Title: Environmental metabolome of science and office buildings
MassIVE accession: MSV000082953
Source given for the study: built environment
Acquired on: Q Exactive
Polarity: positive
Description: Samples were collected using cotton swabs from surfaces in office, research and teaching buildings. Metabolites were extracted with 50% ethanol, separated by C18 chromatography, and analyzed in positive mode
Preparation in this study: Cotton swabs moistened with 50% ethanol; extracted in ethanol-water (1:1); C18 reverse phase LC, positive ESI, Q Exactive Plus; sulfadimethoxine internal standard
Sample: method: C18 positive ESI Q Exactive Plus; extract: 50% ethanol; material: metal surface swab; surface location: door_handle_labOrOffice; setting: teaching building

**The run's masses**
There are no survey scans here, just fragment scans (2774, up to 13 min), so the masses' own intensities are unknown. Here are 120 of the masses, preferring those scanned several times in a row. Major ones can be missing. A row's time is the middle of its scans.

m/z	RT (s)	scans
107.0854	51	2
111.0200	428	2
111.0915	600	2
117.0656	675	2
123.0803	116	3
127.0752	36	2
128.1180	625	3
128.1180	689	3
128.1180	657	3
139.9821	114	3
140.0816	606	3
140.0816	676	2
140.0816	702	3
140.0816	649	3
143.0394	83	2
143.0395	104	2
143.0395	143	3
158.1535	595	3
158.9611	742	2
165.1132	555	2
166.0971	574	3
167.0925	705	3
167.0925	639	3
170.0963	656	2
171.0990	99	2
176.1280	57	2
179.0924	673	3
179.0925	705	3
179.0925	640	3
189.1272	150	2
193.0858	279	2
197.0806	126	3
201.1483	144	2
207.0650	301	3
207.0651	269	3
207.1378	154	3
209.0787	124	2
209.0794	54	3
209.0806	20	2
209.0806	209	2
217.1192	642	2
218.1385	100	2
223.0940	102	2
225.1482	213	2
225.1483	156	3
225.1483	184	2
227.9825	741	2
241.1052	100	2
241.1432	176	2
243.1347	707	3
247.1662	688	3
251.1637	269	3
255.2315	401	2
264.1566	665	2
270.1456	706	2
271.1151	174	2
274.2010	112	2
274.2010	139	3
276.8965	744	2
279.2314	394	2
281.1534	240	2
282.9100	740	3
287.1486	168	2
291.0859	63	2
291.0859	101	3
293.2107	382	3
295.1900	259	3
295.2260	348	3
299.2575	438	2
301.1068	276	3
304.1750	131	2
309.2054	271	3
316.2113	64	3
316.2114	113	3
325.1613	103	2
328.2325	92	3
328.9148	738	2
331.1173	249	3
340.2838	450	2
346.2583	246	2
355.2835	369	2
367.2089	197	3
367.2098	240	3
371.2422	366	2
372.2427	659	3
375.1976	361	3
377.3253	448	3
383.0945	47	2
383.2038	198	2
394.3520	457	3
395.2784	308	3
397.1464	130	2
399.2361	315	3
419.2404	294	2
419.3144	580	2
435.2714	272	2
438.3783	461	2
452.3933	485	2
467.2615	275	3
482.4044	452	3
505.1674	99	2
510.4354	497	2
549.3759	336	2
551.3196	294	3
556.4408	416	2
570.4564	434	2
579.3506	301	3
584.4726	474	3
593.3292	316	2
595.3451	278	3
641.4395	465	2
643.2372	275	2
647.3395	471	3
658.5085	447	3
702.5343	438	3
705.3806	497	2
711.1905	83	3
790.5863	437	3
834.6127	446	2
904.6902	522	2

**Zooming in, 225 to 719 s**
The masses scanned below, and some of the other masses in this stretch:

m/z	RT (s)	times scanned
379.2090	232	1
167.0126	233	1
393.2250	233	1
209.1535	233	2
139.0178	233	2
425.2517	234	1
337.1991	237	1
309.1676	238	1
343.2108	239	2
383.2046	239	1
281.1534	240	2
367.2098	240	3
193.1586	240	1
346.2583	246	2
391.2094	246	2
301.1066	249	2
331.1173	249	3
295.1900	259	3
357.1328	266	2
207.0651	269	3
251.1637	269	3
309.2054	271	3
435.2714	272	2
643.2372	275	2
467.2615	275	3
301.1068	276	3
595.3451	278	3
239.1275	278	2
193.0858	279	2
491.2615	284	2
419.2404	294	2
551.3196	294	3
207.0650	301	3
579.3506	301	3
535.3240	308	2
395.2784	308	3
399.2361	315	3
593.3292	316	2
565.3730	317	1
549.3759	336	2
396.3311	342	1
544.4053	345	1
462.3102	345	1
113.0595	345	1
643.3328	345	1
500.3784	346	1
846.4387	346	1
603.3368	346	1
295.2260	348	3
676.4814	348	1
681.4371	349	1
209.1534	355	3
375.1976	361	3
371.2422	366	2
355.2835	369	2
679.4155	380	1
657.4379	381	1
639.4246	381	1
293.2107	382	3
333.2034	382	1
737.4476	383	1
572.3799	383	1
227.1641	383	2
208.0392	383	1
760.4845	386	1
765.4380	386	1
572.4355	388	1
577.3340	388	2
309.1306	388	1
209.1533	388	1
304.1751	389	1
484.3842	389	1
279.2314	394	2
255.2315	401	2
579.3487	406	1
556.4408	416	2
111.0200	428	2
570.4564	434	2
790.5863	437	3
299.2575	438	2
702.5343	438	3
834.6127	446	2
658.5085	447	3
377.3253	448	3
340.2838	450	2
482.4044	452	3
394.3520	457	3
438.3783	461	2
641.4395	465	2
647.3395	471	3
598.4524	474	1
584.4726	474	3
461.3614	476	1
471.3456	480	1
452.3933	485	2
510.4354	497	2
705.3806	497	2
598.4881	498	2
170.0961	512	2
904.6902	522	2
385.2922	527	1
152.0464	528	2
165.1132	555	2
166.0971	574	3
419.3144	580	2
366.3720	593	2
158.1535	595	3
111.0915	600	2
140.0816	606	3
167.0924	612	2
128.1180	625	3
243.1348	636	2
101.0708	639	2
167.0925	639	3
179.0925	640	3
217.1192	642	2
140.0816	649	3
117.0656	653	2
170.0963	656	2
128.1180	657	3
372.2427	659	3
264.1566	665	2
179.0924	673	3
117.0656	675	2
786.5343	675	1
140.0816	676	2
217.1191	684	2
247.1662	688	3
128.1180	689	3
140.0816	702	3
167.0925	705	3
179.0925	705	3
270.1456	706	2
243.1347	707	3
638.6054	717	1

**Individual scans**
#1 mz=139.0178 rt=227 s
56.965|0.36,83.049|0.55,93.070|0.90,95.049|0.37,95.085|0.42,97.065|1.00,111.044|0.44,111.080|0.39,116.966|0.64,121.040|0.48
No formula scored well. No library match.

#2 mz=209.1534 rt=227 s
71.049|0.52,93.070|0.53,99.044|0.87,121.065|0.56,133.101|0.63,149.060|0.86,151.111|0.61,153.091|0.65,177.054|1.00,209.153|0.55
Ion formula C13H21O2+; adduct and structure open. May be an in-source fragment. Confidence 1.00.
Peaks:
- 209.153: C13H21O2+ precursor
- 153.091: C9H13O2+
- 151.111: C10H15O+
- 133.101: C10H13+
- 121.065: C8H9O+
- 99.044: C5H7O2+
- 93.070: C7H9+
- 71.049: C4H7O+

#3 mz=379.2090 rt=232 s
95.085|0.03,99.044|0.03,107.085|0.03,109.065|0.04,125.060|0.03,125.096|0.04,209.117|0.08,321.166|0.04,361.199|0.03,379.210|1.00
Best ion formula, uncertain: C19H32NaO6+. Another ion of the same compound would help confirm this. Confidence 0.86.
Peaks:
- 379.210: C19H32NaO6+ precursor
- 361.199: C19H30NaO5+
- 321.166: C16H26NaO5+
- 209.117: C12H17O3+
- 125.096: C8H13O+
- 125.060: C7H9O2+
- 109.065: C7H9O+
- 107.085: C8H11+
- 99.044: C5H7O2+
- 95.085: C7H11+

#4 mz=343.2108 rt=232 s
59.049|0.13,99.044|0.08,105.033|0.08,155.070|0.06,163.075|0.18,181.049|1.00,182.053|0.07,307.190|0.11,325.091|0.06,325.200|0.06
Ion C18H31O6+, likely [M+H]+ of C18H30O6; structure open. Confidence 0.79.
Peaks:
- 325.200: C18H29O5+
- 307.190: C18H27O4+
- 181.049: C9H9O4+
- 163.075: C10H11O2+
- 155.070: C8H11O3+
- 105.033: C7H5O+
- 99.044: C5H7O2+
- 59.049: C3H7O+

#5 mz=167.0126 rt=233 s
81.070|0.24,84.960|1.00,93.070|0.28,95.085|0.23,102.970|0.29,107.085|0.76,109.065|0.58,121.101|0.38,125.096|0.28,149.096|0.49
Reads as inorganic or metal-containing ion. A better scan would help confirm this. Confidence 0.78.

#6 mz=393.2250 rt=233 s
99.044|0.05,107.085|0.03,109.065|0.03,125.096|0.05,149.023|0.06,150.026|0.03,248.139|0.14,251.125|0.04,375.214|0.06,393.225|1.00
Best ion formula, uncertain: C22H33O6+. A better scan would help confirm this. Confidence 0.68.
Peaks:
- 393.225: C22H33O6+ precursor
- 149.023: C8H5O3+
- 125.096: C8H13O+
- 109.065: C7H9O+
- 107.085: C8H11+
- 99.044: C5H7O2+

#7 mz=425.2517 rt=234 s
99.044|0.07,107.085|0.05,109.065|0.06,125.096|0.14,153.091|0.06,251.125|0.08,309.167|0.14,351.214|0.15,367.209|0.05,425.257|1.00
By mass alone: 125.096 C8H13O+, 109.065 C7H9O+, 107.085 C8H11+, 99.044 C5H7O2+. No formula scored well. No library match.

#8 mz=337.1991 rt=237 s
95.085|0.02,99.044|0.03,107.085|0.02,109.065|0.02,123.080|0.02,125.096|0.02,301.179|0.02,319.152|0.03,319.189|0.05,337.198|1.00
Precursor loses H2O to 319.189. By mass alone: 125.096 C8H13O+, 123.080 C8H11O+, 109.065 C7H9O+, 107.085 C8H11+, 99.044 C5H7O2+, 95.085 C7H11+. No formula scored well. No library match.

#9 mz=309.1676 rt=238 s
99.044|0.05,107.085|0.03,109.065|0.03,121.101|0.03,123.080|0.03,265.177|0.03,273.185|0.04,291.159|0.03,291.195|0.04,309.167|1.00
Precursor loses CO2 to 265.177. By mass alone: 123.080 C8H11O+, 121.101 C9H13+, 109.065 C7H9O+, 107.085 C8H11+, 99.044 C5H7O2+. No formula scored well. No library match.

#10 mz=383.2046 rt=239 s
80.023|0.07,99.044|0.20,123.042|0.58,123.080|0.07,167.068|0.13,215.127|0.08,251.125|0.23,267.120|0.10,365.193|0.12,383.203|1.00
Best ion formula, uncertain: C18H32NaO7+. Confidence 0.56.
Peaks:
- 383.203: C18H32NaO7+ precursor
- 365.193: C18H30NaO6+
- 267.120: C12H20NaO5+
- 251.125: C12H20NaO4+
- 215.127: C11H19O4+
- 167.068: C7H12NaO3+
- 123.080: C8H11O+
- 123.042: C5H8NaO2+
- 99.044: C5H7O2+

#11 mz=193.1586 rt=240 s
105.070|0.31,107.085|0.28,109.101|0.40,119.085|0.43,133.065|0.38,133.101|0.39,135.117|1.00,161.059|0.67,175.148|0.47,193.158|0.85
Ion C13H21O+, likely [M+H]+ of C13H20O; structure open. Confidence 0.85.
Peaks:
- 193.158: C13H21O+ precursor
- 175.148: C13H19+
- 135.117: C10H15+
- 133.101: C10H13+
- 119.085: C9H11+
- 109.101: C8H13+
- 107.085: C8H11+
- 105.070: C8H9+

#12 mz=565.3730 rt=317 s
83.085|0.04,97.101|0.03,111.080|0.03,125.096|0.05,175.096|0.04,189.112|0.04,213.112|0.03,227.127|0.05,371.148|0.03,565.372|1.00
Best ion formula, uncertain: C32H53O8+. Confidence 0.62.
Peaks:
- 565.372: C32H53O8+ precursor
- 227.127: C12H19O4+
- 213.112: C11H17O4+
- 189.112: C9H17O4+
- 175.096: C8H15O4+
- 125.096: C8H13O+
- 111.080: C7H11O+
- 97.101: C7H13+
- 83.085: C6H11+

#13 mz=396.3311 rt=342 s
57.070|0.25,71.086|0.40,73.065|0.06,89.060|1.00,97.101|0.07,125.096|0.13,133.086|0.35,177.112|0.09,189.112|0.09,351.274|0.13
Precursor loses C2H7N to 351.274. By mass alone: 133.086 C6H13O3+, 125.096 C8H13O+, 97.101 C7H13+, 89.060 C4H9O2+, 73.065 C4H9O+, 71.086 C5H11+, 57.070 C4H9+. No formula scored well. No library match.

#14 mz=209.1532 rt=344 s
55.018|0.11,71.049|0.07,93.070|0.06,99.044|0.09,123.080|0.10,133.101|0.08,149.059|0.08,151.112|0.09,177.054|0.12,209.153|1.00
Ion formula C13H21O2+; adduct and structure open. Confidence 1.00.
Peaks:
- 209.153: C13H21O2+ precursor
- 151.112: C10H15O+
- 133.101: C10H13+
- 123.080: C8H11O+
- 99.044: C5H7O2+
- 93.070: C7H9+
- 71.049: C4H7O+
- 55.018: C3H3O+

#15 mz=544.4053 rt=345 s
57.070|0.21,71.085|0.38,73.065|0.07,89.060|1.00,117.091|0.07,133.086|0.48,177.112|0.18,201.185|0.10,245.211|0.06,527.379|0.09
Tentatively CCCCCCCCOCCOCCOCCOCCOCCOCCOCCOCCOCCO (C26H54O10, [M+NH4]+). Confidence 0.57. Likely class: Organooxygen compounds.
Peaks:
- 527.379: C26H55O10+
- 245.211: C14H29O3+
- 201.185: C12H25O2+
- 177.112: C8H17O4+
- 133.086: C6H13O3+
- 117.091: C6H13O2+
- 89.060: C4H9O2+
- 73.065: C4H9O+
- 71.085: C5H11+
- 57.070: C4H9+
Structure candidates for C26H54O10 [M+NH4]+, most likely first:
- CCCCCCCCOCCOCCOCCOCCOCCOCCOCCOCCOCCO: 0.57
- CCCCC(CC)COCCOCCOCCOCCOCCOCCOCCOCCOCCO: 0.07
- none of these: 0.36

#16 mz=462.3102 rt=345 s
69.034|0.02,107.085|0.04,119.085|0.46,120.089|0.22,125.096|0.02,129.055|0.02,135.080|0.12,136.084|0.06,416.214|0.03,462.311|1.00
By mass alone: 135.080 C9H11O+, 119.085 C9H11+, 107.085 C8H11+, 69.034 C4H5O+. No formula scored well. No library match.

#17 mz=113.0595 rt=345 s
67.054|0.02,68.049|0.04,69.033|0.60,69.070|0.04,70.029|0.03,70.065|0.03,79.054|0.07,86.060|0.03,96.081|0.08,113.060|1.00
Tentatively (Hydroxyethyl)methacrylate, C=C(C)C(=O)OCCO (C6H10O3, [M+H-H2O]+). Confidence 0.67.
Peaks:
- 113.060: C6H9O2+ precursor
- 69.070: C5H9+
- 69.033: C4H5O+
Structure candidates for C6H10O3 [M+H-H2O]+, most likely first:
- (Hydroxyethyl)methacrylate, C=C(C)C(=O)OCCO: 0.67
- none of these: 0.33

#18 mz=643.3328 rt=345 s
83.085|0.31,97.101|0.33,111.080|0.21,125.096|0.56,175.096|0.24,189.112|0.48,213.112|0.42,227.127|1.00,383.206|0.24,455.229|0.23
Best ion formula, uncertain: C32H51O13+. Confidence 0.56.
Peaks:
- 383.206: C20H31O7+
- 227.127: C12H19O4+
- 213.112: C11H17O4+
- 189.112: C9H17O4+
- 175.096: C8H15O4+
- 125.096: C8H13O+
- 111.080: C7H11O+
- 97.101: C7H13+
- 83.085: C6H11+

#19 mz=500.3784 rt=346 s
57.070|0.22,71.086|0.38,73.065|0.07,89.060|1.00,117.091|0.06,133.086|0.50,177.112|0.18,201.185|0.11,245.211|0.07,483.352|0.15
Tentatively CCCCCCCCOCCOCCOCCOCCOCCOCCOCCOCCO (C24H50O9, [M+NH4]+). Confidence 0.65. Likely class: Organooxygen compounds.
Peaks:
- 483.352: C24H51O9+
- 245.211: C14H29O3+
- 201.185: C12H25O2+
- 177.112: C8H17O4+
- 133.086: C6H13O3+
- 117.091: C6H13O2+
- 89.060: C4H9O2+
- 73.065: C4H9O+
- 71.086: C5H11+
- 57.070: C4H9+
Structure candidates for C24H50O9 [M+NH4]+, most likely first:
- CCCCCCCCOCCOCCOCCOCCOCCOCCOCCOCCO: 0.65
- none of these: 0.35

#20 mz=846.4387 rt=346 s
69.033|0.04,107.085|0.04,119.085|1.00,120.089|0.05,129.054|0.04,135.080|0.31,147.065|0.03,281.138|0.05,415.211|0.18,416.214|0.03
By mass alone: 135.080 C9H11O+, 119.085 C9H11+. No formula scored well. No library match.

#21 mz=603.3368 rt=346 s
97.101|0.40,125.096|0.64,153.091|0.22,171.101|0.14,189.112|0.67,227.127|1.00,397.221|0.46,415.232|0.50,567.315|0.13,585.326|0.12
Best ion formula, uncertain: C30H51O12+.
Peaks:
- 585.326: C30H49O11+
- 567.315: C30H47O10+
- 415.232: C21H35O8+
- 397.221: C21H33O7+
- 227.127: C12H19O4+
- 189.112: C9H17O4+
- 171.101: C9H15O3+
- 153.091: C9H13O2+
- 125.096: C8H13O+
- 97.101: C7H13+

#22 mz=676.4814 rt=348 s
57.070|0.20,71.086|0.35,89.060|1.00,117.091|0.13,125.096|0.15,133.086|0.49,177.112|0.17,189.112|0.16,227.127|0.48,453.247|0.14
Tentatively CCCCCCCCOCCOCCOCCOCCOCCOCCOCCOCCOCCOCCOCCOCCO (C32H66O13, [M+NH4]+). Confidence 0.60.
Peaks:
- 227.127: C12H19O4+
- 189.112: C9H17O4+
- 177.112: C8H17O4+
- 133.086: C6H13O3+
- 125.096: C8H13O+
- 117.091: C6H13O2+
- 89.060: C4H9O2+
- 71.086: C5H11+
- 57.070: C4H9+
Structure candidates for C32H66O13 [M+NH4]+, most likely first:
- CCCCCCCCOCCOCCOCCOCCOCCOCCOCCOCCOCCOCCOCCOCCO: 0.60
- none of these: 0.40

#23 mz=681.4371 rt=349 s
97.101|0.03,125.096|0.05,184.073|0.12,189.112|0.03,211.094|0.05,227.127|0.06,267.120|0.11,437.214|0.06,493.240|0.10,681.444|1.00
Elutes with scan 22, and together they fit one molecule, C32H66O13, as [M+NH4]+ there and [M+Na]+ here. Without that clue: By mass alone: 125.096 C8H13O+, 97.101 C7H13+. No formula scored well. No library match.

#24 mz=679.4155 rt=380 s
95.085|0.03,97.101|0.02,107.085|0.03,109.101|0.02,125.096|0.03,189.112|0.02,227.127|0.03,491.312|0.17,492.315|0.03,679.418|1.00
By mass alone: 125.096 C8H13O+, 109.101 C8H13+, 107.085 C8H11+, 97.101 C7H13+, 95.085 C7H11+. Formula candidates: C36H59N2O10+, score 0.25. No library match.

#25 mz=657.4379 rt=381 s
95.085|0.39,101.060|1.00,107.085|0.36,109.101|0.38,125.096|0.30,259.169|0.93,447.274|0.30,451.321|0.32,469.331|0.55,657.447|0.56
By mass alone: 125.096 C8H13O+, 109.101 C8H13+, 107.085 C8H11+, 101.060 C5H9O2+, 95.085 C7H11+. No formula scored well. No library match.

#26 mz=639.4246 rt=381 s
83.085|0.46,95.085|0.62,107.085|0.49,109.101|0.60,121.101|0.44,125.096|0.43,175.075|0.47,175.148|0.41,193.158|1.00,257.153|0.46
Formula candidates: C39H59O7+, score 0.77. If right, neutral C39H58O7, [M+H]+. Assuming C39H59O7+: peaks explained: 257.153 C17H21O2+, 193.158 C13H21O+, 175.148 C13H19+, 175.075 C11H11O2+, 125.096 C8H13O+, 121.101 C9H13+, 109.101 C8H13+, 107.085 C8H11+, 95.085 C7H11+, 83.085 C6H11+. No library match. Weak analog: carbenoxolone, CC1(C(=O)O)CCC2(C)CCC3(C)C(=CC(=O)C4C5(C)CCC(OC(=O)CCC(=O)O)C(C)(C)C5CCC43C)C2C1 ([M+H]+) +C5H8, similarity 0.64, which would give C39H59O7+.

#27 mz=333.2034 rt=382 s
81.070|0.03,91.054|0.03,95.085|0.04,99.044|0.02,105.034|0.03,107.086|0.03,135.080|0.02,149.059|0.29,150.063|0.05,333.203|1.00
Ion C18H30NaO4+, likely [M+Na]+ of C18H30O4; structure open. Confidence 0.72.
Peaks:
- 333.203: C18H30NaO4+ precursor
- 149.059: C9H9O2+
- 135.080: C9H11O+
- 107.086: C8H11+
- 105.034: C7H5O+
- 99.044: C5H7O2+
- 95.085: C7H11+
- 91.054: C7H7+
- 81.070: C6H9+

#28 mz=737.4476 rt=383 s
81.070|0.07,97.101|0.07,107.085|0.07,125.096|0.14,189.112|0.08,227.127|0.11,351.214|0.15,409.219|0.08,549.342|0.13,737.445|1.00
By mass alone: 125.096 C8H13O+, 107.085 C8H11+, 97.101 C7H13+, 81.070 C6H9+. No formula scored well. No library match.

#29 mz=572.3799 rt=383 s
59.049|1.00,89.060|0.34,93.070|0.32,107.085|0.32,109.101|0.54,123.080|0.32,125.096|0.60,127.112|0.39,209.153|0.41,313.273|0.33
Best ion formula, uncertain: C30H54NO9+. Another ion of the same compound would help confirm this. Confidence 0.53.
Peaks:
- 313.273: C19H37O3+
- 209.153: C13H21O2+
- 127.112: C8H15O+
- 125.096: C8H13O+
- 123.080: C8H11O+
- 109.101: C8H13+
- 107.085: C8H11+
- 93.070: C7H9+
- 89.060: C4H9O2+
- 59.049: C3H7O+

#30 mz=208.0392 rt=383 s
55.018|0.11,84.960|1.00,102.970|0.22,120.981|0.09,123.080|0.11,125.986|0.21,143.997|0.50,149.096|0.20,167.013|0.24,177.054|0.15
Reads as calcium adduct ion (CaC7H10N3O2+). A better scan would help confirm this. Confidence 0.79.

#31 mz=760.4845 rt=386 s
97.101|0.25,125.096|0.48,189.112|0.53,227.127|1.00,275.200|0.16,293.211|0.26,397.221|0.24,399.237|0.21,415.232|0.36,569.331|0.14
Ion C39H70NO13+, likely [M+NH4]+ of C39H66O13; structure open. Confidence 0.88.
Peaks:
- 569.331: C30H49O10+
- 415.232: C21H35O8+
- 399.237: C21H35O7+
- 397.221: C21H33O7+
- 293.211: C18H29O3+
- 275.200: C18H27O2+
- 227.127: C12H19O4+
- 189.112: C9H17O4+
- 125.096: C8H13O+
- 97.101: C7H13+

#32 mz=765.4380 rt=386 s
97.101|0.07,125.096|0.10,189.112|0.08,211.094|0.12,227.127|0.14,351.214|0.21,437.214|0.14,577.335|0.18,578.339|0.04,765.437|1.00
Comes out with scan 31, and together they fit one molecule, C39H66O13, as [M+NH4]+ there and [M+Na]+ here. That would make the ion C39H66NaO13+.
Peaks:
- 765.437: C39H66NaO13+ precursor
- 437.214: C21H34NaO8+
- 351.214: C18H32NaO5+
- 227.127: C12H19O4+
- 211.094: C9H16NaO4+
- 189.112: C9H17O4+
- 125.096: C8H13O+
- 97.101: C7H13+

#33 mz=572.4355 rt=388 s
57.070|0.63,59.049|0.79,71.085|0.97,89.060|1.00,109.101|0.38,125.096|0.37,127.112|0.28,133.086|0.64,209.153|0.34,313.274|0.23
Best ion formula, uncertain: C28H62NO10+. Confidence 0.58.
Peaks:
- 313.274: C19H37O3+
- 209.153: C13H21O2+
- 133.086: C6H13O3+
- 127.112: C8H15O+
- 125.096: C8H13O+
- 109.101: C8H13+
- 89.060: C4H9O2+
- 71.085: C5H11+
- 59.049: C3H7O+
- 57.070: C4H9+
Structure candidates for C28H58O10 [M+NH4]+, most likely first:
- CCCCCCCCCCOCCOCCOCCOCCOCCOCCOCCOCCOCCO: 0.38
- none of these: 0.62

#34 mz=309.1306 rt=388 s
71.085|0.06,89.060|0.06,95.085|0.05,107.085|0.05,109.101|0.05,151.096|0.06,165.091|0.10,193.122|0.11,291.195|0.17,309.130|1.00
Best ion formula, uncertain: C14H22NaO6+. Another ion of the same compound would help confirm this. Confidence 0.71.
Peaks:
- 309.130: C14H22NaO6+ precursor
- 193.122: C12H17O2+
- 165.091: C10H13O2+
- 151.096: C6H15O4+
- 109.101: C8H13+
- 107.085: C8H11+
- 95.085: C7H11+
- 89.060: C4H9O2+
- 71.085: C5H11+

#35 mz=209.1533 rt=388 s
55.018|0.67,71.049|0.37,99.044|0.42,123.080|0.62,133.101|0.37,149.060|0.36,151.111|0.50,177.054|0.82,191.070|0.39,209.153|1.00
Ion C13H21O2+, likely [M+H]+ of C13H20O2; structure open. Confidence 0.86.
Peaks:
- 209.153: C13H21O2+ precursor
- 151.111: C10H15O+
- 133.101: C10H13+
- 123.080: C8H11O+
- 99.044: C5H7O2+
- 71.049: C4H7O+
- 55.018: C3H3O+

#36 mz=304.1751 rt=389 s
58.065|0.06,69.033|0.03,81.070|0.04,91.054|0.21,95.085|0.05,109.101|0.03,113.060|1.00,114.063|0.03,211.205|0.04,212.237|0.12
Tentatively C=C(C)C(=O)OCCOCCOCCOC(=O)C(=C)C or a related isomer (C14H22O6, [M+NH4]+). Confidence 0.52. Likely class: Carboxylic acids and derivatives.
Peaks:
- 113.060: C6H9O2+
- 95.085: C7H11+
- 91.054: C7H7+
- 81.070: C6H9+
Structure candidates for C14H22O6 [M+NH4]+, most likely first:
- C=C(C)C(=O)OCCOCCOCCOC(=O)C(=C)C: 0.46
- none of these: 0.54

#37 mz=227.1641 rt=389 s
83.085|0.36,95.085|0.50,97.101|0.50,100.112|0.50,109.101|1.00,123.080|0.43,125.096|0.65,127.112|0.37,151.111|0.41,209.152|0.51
Ion C13H23O3+, likely [M+H]+ of C13H22O3; structure open. Confidence 0.81.
Peaks:
- 151.111: C10H15O+
- 127.112: C8H15O+
- 125.096: C8H13O+
- 123.080: C8H11O+
- 109.101: C8H13+
- 97.101: C7H13+
- 95.085: C7H11+
- 83.085: C6H11+

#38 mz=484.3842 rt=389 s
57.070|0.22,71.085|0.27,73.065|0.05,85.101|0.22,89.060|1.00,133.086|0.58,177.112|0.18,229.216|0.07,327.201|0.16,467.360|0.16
Tentatively CCCCCCCCCCOCCOCCOCCOCCOCCOCCOCCO or a related isomer (C24H50O8, [M+NH4]+). Confidence 0.67. Likely class: Organooxygen compounds.
Peaks:
- 327.201: C14H31O8+
- 229.216: C14H29O2+
- 177.112: C8H17O4+
- 133.086: C6H13O3+
- 89.060: C4H9O2+
- 85.101: C6H13+
- 73.065: C4H9O+
- 71.085: C5H11+
- 57.070: C4H9+

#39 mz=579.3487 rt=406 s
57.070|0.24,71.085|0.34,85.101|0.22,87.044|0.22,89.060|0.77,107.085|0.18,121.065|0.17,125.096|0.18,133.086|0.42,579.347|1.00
By mass alone: 133.086 C6H13O3+, 125.096 C8H13O+, 121.065 C8H9O+, 107.085 C8H11+, 89.060 C4H9O2+, 87.044 C4H7O2+, 85.101 C6H13+, 71.085 C5H11+, 57.070 C4H9+. Formula candidates: C30H52NaO9+, score 0.23. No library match.

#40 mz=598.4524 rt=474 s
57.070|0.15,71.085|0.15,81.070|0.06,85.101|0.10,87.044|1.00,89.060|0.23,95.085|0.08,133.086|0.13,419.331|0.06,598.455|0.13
Ion C30H64NO10+, likely [M+NH4]+ of C30H60O10; structure open. Confidence 0.98.
Peaks:
- 598.455: C30H64NO10+ precursor
- 133.086: C6H13O3+
- 95.085: C7H11+
- 89.060: C4H9O2+
- 87.044: C4H7O2+
- 85.101: C6H13+
- 81.070: C6H9+
- 71.085: C5H11+
- 57.070: C4H9+

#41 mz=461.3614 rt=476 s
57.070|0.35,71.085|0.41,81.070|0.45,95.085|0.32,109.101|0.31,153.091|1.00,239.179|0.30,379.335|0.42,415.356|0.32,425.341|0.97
Ion C29H49O4+, likely [M+H]+ of C29H48O4; structure open. Confidence 0.88. Likely class: Steroids and steroid derivatives.
Peaks:
- 425.341: C29H45O2+
- 415.356: C28H47O2+
- 379.335: C28H43+
- 239.179: C18H23+
- 153.091: C9H13O2+
- 109.101: C8H13+
- 95.085: C7H11+
- 81.070: C6H9+
- 71.085: C5H11+
- 57.070: C4H9+

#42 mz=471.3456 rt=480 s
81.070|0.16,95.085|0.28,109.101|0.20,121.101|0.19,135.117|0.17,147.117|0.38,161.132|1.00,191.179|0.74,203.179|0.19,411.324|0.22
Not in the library, but it fragments like Ursolic acid 3-acetate (CC(=O)OC1CCC2(C)C(CCC3(C)C2CC=C2C4C(C)C(C)CCC4(C(=O)O)CCC23C)C1(C)C) offset by -28.0313 = -C2H4. Formula C30H46O4, [M+H]+. The formula is firmer than the structure.
Peaks:
- 411.324: C28H43O2+
- 203.179: C15H23+
- 191.179: C14H23+
- 161.132: C12H17+
- 147.117: C11H15+
- 135.117: C10H15+
- 121.101: C9H13+
- 109.101: C8H13+
- 95.085: C7H11+
- 81.070: C6H9+

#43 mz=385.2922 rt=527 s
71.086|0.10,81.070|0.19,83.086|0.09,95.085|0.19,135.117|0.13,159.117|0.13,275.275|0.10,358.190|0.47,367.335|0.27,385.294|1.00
By mass alone: 159.117 C12H15+, 135.117 C10H15+, 95.085 C7H11+, 83.086 C6H11+, 81.070 C6H9+, 71.086 C5H11+. No formula scored well. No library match.

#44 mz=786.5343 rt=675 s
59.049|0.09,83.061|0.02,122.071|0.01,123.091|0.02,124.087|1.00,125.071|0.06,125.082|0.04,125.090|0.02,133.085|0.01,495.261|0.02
By mass alone: 125.071 C6H9N2O+, 124.087 C6H10N3+, 59.049 C3H7O+. No formula scored well. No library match.

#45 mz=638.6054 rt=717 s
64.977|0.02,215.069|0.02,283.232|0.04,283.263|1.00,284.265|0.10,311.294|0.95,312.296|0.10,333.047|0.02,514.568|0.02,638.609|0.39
Best ion formula, uncertain: C40H80NO4+. Confidence 0.85.
Peaks:
- 638.609: C40H80NO4+ precursor
- 311.294: C20H39O2+
- 283.263: C18H35O2+

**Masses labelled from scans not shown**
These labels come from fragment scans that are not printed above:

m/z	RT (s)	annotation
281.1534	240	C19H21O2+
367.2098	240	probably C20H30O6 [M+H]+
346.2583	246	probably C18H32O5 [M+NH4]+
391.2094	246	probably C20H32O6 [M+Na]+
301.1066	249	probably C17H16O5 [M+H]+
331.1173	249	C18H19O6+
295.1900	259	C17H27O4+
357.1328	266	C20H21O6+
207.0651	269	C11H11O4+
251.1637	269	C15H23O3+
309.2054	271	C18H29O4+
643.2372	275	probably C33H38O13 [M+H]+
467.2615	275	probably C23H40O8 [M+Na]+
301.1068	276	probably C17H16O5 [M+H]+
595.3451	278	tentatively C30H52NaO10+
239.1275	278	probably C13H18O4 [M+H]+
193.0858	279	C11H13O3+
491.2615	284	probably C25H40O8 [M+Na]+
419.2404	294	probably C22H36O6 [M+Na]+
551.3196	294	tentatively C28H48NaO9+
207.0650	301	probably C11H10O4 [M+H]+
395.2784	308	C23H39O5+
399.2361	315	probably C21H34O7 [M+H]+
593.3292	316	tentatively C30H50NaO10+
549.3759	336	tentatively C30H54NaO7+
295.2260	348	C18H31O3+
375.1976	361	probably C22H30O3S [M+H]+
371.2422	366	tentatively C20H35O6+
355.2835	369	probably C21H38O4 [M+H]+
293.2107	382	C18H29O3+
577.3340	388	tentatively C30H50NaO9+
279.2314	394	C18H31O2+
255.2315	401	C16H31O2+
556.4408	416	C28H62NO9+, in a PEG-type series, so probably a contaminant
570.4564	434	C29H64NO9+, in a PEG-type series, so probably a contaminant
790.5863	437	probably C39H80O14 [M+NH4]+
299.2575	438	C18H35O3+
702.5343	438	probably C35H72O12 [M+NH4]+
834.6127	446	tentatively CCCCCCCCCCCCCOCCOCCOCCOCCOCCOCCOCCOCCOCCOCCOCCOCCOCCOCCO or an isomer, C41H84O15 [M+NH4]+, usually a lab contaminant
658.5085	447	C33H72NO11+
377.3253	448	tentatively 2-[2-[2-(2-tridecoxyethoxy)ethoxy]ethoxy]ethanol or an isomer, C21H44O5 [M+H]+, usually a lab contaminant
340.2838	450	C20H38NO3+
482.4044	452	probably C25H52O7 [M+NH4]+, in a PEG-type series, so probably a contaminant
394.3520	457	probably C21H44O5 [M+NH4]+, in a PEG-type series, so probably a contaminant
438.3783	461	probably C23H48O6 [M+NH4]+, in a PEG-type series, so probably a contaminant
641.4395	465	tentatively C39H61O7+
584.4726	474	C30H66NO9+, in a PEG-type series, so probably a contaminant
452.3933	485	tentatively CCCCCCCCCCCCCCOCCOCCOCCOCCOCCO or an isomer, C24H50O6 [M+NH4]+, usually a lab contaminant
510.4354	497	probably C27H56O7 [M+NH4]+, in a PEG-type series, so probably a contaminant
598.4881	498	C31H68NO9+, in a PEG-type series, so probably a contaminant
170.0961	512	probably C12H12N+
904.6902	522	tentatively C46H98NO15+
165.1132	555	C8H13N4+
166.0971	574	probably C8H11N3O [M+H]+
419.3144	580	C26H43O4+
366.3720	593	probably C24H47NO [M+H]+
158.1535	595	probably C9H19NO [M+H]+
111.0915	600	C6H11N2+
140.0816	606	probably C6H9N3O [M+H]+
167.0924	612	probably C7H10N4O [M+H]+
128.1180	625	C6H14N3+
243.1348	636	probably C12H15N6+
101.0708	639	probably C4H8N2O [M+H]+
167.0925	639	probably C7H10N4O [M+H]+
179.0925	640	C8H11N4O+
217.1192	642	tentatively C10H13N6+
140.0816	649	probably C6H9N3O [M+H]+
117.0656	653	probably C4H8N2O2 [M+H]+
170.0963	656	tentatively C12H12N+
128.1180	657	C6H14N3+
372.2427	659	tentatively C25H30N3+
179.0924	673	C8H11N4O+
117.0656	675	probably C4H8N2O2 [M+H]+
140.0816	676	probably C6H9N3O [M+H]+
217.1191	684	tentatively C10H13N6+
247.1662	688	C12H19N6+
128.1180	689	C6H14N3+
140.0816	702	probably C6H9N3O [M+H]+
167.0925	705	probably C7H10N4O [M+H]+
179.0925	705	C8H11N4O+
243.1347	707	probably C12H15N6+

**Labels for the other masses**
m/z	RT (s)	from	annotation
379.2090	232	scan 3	tentatively C19H32NaO6+
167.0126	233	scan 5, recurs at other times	probably an inorganic or metal-containing ion (perhaps background, or a peak's tail)
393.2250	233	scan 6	tentatively C22H33O6+
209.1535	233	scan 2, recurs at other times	C13H21O2+ (perhaps background, or a peak's tail)
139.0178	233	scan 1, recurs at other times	unlabelled (perhaps background, or a peak's tail)
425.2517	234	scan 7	unlabelled
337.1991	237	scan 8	unlabelled
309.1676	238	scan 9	unlabelled
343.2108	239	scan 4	probably C18H30O6 [M+H]+
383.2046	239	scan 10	tentatively C18H32NaO7+
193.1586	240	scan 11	probably C13H20O [M+H]+
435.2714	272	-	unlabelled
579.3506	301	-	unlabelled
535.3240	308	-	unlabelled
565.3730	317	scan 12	tentatively C32H53O8+
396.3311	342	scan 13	unlabelled
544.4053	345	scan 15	tentatively CCCCCCCCOCCOCCOCCOCCOCCOCCOCCOCCOCCO, C26H54O10 [M+NH4]+, usually a lab contaminant
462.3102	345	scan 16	unlabelled
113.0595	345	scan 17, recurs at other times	tentatively (Hydroxyethyl)methacrylate, C6H10O3 [M+H-H2O]+, usually a lab contaminant (perhaps background, or a peak's tail)
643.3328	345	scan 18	tentatively C32H51O13+
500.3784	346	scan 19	tentatively CCCCCCCCOCCOCCOCCOCCOCCOCCOCCOCCO, C24H50O9 [M+NH4]+, usually a lab contaminant
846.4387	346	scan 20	unlabelled
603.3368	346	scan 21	tentatively C30H51O12+
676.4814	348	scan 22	tentatively CCCCCCCCOCCOCCOCCOCCOCCOCCOCCOCCOCCOCCOCCOCCO, C32H66O13 [M+NH4]+, usually a lab contaminant
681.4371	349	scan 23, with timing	probably [M+Na]+ of the molecule that gives 676.4814 (C32H66O13), usually a lab contaminant
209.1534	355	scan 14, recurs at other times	C13H21O2+ (perhaps background, or a peak's tail)
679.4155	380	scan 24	unlabelled
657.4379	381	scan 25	unlabelled
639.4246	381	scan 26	unlabelled
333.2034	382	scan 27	probably C18H30O4 [M+Na]+
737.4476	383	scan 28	unlabelled
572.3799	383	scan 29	tentatively C30H54NO9+
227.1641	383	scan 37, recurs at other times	probably C13H22O3 [M+H]+ (perhaps background, or a peak's tail)
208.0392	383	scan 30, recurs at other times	probably a calcium adduct ion (perhaps background, or a peak's tail)
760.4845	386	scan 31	probably C39H66O13 [M+NH4]+
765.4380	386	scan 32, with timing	probably [M+Na]+ of the molecule that gives 760.4845 (C39H66O13)
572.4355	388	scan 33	tentatively C28H62NO10+
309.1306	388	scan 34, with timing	probably [M+Na]+ of the molecule that gives 304.1751 (tentatively C=C(C)C(=O)OCCOCCOCCOC(=O)C(=C)C or an isomer), usually a lab contaminant
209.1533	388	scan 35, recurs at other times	probably C13H20O2 [M+H]+ (perhaps background, or a peak's tail)
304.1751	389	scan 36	tentatively C=C(C)C(=O)OCCOCCOCCOC(=O)C(=C)C or an isomer, C14H22O6 [M+NH4]+, usually a lab contaminant
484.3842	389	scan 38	tentatively CCCCCCCCCCOCCOCCOCCOCCOCCOCCOCCO or an isomer, C24H50O8 [M+NH4]+, usually a lab contaminant
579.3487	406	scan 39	unlabelled
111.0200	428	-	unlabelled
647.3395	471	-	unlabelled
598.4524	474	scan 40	probably C30H60O10 [M+NH4]+
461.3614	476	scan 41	probably C29H48O4 [M+H]+
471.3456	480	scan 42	probably C30H46O4 [M+H]+
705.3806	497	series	probably a PEG-type polymer or detergent, one of a series with steps of C2H4O
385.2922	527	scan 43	unlabelled
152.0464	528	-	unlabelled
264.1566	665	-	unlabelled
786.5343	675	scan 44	unlabelled
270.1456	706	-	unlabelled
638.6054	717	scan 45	tentatively C40H80NO4+

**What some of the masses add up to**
- At 348 s, 2 masses probably come from one molecule, tentatively CCCCCCCCOCCOCCOCCOCCOCCOCCOCCOCCOCCOCCOCCOCCO (C32H66O13), usually a lab contaminant: 676.4814 [M+NH4]+ and 681.4371 [M+Na]+.
- At 386 s, 2 masses probably come from one molecule, C39H66O13: 760.4845 [M+NH4]+ and 765.4380 [M+Na]+.
- At 389 s, 2 masses probably come from one molecule, tentatively C=C(C)C(=O)OCCOCCOCCOC(=O)C(=C)C or an isomer (C14H22O6), usually a lab contaminant: 304.1751 [M+NH4]+ and 309.1306 [M+Na]+.